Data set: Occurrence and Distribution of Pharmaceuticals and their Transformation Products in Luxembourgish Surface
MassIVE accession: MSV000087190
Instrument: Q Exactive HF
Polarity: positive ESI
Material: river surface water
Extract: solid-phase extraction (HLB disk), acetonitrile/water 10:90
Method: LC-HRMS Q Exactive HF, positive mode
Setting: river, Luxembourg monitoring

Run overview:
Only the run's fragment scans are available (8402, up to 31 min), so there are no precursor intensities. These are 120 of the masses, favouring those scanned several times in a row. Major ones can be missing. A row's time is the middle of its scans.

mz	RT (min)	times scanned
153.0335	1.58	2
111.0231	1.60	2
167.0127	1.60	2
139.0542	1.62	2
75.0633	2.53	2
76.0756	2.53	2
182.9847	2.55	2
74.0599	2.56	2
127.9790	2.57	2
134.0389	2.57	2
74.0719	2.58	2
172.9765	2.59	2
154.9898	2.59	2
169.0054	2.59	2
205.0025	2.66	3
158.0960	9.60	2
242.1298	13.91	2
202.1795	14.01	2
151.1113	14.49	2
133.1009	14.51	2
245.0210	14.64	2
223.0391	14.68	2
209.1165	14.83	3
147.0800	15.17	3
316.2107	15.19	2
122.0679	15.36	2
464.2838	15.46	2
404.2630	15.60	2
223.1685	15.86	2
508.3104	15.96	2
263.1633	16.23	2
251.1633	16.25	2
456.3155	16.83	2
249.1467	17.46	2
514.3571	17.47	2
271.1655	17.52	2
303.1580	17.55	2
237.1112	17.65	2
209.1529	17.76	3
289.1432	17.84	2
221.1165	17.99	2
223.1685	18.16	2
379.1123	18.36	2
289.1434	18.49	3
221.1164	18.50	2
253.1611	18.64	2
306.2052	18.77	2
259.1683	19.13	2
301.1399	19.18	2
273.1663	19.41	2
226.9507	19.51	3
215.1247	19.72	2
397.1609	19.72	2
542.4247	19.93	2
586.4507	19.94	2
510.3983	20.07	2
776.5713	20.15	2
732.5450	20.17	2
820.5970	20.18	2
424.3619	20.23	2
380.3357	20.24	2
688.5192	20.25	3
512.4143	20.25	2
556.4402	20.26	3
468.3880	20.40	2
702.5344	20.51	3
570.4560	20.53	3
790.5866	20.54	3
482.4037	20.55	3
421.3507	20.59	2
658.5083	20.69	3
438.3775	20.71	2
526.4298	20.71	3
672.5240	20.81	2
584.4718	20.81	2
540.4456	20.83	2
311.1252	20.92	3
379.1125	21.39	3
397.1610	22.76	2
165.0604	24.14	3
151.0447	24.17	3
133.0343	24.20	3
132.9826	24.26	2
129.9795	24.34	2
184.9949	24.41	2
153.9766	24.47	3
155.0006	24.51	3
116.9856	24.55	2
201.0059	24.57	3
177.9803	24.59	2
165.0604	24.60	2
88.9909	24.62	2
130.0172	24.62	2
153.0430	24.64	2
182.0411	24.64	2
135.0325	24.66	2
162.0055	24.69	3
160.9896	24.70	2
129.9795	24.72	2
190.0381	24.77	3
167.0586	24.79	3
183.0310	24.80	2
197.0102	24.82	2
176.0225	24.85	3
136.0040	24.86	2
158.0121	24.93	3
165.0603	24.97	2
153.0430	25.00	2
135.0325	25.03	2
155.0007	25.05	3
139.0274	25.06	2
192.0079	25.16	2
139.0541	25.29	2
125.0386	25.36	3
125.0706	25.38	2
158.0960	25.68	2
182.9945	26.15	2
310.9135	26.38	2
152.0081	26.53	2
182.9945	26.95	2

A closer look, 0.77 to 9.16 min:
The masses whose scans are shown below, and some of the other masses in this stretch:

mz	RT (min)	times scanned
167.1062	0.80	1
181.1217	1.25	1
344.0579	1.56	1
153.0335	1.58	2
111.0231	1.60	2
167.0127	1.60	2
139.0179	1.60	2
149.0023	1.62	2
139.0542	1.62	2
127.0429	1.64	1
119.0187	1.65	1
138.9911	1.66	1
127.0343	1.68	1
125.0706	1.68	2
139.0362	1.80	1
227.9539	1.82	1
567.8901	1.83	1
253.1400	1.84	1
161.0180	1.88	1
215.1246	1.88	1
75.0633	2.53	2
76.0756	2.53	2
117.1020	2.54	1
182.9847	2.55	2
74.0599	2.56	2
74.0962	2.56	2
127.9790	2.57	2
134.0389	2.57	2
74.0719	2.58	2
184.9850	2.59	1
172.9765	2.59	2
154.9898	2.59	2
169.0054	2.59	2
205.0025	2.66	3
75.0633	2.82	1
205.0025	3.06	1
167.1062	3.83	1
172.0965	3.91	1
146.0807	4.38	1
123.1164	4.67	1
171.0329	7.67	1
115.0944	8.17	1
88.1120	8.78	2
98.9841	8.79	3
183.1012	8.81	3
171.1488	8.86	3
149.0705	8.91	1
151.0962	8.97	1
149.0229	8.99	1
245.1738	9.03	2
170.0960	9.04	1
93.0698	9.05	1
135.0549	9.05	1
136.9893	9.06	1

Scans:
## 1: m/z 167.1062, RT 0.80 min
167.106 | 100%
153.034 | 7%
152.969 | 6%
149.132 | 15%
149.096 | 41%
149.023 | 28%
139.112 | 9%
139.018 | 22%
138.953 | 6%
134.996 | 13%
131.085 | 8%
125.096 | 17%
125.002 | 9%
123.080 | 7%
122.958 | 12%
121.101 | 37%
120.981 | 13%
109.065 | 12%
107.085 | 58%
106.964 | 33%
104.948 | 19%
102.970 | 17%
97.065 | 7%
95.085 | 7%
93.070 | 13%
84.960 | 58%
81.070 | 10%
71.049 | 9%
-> Composition C10H15O2+; not identified further. Another ion of the same compound would help confirm this.

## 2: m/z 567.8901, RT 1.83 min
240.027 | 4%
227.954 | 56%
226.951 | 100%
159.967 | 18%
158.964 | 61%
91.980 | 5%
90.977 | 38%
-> Reads as inorganic or metal-containing ion.

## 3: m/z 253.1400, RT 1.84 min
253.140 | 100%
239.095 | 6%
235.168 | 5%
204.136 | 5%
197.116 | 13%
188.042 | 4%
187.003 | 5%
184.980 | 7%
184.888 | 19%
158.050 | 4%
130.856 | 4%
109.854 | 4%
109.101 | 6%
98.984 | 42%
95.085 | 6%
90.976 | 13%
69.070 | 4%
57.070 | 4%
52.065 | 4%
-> Fragments with one fitting formula: 109.101 C8H13+, 95.085 C7H11+, 69.070 C5H9+, 57.070 C4H9+.

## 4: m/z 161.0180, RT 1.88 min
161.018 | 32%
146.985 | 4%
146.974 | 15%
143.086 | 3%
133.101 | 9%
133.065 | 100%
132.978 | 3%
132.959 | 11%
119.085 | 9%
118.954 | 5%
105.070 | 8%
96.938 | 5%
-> Not annotated.

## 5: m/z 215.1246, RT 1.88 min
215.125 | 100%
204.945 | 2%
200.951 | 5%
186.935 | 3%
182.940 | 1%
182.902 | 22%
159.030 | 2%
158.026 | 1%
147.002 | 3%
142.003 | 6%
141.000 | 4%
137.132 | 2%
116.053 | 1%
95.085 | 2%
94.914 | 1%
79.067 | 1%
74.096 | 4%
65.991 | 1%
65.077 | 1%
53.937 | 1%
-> Fragments with one fitting formula: 74.096 C4H12N+.

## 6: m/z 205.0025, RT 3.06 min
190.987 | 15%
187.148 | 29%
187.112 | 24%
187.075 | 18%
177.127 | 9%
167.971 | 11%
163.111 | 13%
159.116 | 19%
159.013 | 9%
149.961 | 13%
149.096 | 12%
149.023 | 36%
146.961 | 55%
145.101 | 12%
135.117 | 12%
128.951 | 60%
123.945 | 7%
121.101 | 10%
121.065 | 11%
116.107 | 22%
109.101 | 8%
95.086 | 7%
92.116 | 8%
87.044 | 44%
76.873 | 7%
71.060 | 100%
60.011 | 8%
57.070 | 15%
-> Probably not a sample metabolite as such: iron adduct ion, FeC5H11NO4+.

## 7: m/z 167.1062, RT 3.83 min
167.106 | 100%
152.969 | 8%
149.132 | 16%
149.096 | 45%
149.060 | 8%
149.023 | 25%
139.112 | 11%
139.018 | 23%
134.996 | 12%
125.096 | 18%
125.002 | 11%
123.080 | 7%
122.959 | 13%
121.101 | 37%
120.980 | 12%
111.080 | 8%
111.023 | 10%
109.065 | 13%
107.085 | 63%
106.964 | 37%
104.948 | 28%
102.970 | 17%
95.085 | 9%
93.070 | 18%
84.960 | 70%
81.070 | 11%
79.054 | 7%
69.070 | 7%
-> Composition C10H15O2+; not identified further. Another ion of the same compound would help confirm this.

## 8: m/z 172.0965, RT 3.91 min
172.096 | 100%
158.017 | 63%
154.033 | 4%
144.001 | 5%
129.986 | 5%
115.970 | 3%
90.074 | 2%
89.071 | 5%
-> Ion formula probably C8H14NO3+. Possibly formed in the source.

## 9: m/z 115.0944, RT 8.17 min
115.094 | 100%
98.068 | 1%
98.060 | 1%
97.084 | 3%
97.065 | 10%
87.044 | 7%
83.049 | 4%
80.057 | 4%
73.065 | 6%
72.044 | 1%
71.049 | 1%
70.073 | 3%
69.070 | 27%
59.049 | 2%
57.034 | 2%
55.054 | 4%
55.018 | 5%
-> Losses from the precursor: H2O to 97.084, H2O + NH3 to 80.057.

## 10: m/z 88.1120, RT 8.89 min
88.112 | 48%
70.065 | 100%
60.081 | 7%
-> Composition C5H14N+; not identified further.

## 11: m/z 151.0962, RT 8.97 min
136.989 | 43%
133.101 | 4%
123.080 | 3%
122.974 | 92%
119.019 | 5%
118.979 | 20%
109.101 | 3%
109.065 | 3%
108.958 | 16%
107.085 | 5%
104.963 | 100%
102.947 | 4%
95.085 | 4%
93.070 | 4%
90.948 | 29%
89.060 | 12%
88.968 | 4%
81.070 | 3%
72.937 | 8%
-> C6H15O4+; most likely C6H14O4 as [M+H]+. No structure assigned. Some main peaks are unassigned, so the spectrum may be mixed.

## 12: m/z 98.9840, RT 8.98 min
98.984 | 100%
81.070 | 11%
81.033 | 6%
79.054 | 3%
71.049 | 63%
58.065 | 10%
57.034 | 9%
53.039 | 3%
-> No annotation.

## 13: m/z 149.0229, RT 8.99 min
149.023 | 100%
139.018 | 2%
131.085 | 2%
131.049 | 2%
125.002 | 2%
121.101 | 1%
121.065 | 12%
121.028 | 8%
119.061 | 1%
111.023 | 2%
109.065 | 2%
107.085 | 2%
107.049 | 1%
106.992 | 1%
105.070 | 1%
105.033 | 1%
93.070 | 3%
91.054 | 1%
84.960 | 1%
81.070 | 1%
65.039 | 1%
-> Composition C8H5O3+; not identified further. This scan alone may not settle the call.

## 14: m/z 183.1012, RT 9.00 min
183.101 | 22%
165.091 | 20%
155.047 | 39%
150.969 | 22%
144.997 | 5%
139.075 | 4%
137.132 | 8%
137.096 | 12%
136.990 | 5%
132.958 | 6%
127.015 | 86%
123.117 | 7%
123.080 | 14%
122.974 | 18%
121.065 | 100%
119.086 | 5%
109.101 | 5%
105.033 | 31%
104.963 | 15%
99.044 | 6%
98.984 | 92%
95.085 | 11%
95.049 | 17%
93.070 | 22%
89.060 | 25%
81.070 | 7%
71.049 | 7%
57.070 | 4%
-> C10H15O3+; most likely C10H14O3 as [M+H]+. No structure assigned.

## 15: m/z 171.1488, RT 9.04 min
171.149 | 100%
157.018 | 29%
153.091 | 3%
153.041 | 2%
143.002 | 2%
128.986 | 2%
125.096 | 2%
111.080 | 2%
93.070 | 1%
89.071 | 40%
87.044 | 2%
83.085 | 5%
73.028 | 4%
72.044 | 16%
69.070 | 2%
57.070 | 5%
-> Tentatively 3-Cyclohexyl-1,1-dimethylurea, CN(C)C(=O)NC1CCCCC1 or a related isomer (C9H18N2O, [M+H]+).
Peaks:
- 57.070 C4H9+
- 69.070 C5H9+
- 72.044 C3H6NO+ loss of C6H13N
- 83.085 C6H11+ loss of C3H8N2O
- 89.071 C3H9N2O+ loss of C6H10
- 111.080 C7H11O+ loss of C2H8N2
- 125.096 C8H13O+ loss of CH6N2
- 171.149 C9H19N2O+ precursor
Ranked candidates for C9H18N2O [M+H]+:
- 3-Cyclohexyl-1,1-dimethylurea, CN(C)C(=O)NC1CCCCC1: 0.29
- not listed: 0.71

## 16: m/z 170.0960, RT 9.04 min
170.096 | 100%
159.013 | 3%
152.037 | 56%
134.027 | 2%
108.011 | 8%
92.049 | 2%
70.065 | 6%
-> Probably not a sample metabolite as such: calcium adduct ion, CaC6H16N3+.

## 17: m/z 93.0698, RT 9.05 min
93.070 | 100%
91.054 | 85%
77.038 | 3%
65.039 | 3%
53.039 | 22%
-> Composition C7H9+; not identified further.

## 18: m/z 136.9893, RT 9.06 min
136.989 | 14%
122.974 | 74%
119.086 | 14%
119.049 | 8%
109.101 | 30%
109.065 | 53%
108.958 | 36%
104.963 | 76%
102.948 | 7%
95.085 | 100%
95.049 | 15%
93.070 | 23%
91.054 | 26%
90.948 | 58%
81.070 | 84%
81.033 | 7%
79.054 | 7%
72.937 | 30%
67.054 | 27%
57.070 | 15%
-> Probably not a sample metabolite as such: iron adduct ion, FeC2H9O3+.

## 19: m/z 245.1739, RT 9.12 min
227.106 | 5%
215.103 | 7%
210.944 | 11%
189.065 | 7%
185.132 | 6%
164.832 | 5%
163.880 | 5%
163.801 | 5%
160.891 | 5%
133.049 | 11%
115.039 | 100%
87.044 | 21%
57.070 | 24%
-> C13H25O4+; most likely C13H24O4 as [M+H]+. No structure assigned.
Peaks:
- 57.070 C4H9+
- 87.044 C4H7O2+
- 115.039 C5H7O3+
- 133.049 C5H9O4+

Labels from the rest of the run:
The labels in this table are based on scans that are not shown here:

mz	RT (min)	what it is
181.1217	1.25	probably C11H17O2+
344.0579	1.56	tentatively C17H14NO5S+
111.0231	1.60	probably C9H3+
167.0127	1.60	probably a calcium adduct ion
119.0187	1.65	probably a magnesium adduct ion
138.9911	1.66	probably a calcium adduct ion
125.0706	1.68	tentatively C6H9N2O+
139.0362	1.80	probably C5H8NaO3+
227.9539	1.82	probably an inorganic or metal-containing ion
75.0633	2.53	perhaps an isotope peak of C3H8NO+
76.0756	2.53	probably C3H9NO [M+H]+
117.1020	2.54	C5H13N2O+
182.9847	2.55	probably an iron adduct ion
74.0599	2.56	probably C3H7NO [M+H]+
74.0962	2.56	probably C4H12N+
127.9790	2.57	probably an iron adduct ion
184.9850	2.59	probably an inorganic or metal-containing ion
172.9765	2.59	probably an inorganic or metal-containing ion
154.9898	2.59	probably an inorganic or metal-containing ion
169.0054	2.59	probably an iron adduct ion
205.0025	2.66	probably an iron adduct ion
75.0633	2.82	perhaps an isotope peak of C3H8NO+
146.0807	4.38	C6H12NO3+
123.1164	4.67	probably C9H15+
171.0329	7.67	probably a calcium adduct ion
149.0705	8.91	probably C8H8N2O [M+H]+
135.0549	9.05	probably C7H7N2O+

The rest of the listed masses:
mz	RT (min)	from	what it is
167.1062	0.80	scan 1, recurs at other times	probably C10H15O2+ (perhaps background, or a peak's tail)
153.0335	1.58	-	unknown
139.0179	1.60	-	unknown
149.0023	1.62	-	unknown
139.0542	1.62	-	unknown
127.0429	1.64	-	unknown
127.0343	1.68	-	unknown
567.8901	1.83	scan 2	probably an inorganic or metal-containing ion
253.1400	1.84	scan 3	unknown
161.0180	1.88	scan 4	unknown
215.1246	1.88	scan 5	unknown
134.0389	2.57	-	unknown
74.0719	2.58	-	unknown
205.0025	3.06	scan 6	probably an iron adduct ion
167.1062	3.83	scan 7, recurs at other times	probably C10H15O2+ (perhaps background, or a peak's tail)
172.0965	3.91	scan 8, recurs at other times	tentatively C8H14NO3+ (perhaps background, or a peak's tail)
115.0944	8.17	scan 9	unknown
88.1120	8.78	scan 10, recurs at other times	probably C5H14N+ (perhaps background, or a peak's tail)
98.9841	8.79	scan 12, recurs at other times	unknown (perhaps background, or a peak's tail)
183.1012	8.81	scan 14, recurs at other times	probably C10H14O3 [M+H]+ (perhaps background, or a peak's tail)
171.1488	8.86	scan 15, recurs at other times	tentatively 3-Cyclohexyl-1,1-dimethylurea or an isomer, C9H18N2O [M+H]+ (perhaps background, or a peak's tail)
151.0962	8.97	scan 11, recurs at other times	probably C6H14O4 [M+H]+ (the spectrum may be mixed) (perhaps background, or a peak's tail)
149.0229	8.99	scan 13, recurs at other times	probably C8H5O3+ (perhaps background, or a peak's tail)
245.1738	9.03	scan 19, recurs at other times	probably C13H24O4 [M+H]+ (perhaps background, or a peak's tail)
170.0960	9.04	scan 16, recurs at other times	probably a calcium adduct ion (perhaps background, or a peak's tail)
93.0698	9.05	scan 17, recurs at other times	probably C7H9+ (perhaps background, or a peak's tail)
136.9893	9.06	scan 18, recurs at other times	probably an iron adduct ion (perhaps background, or a peak's tail)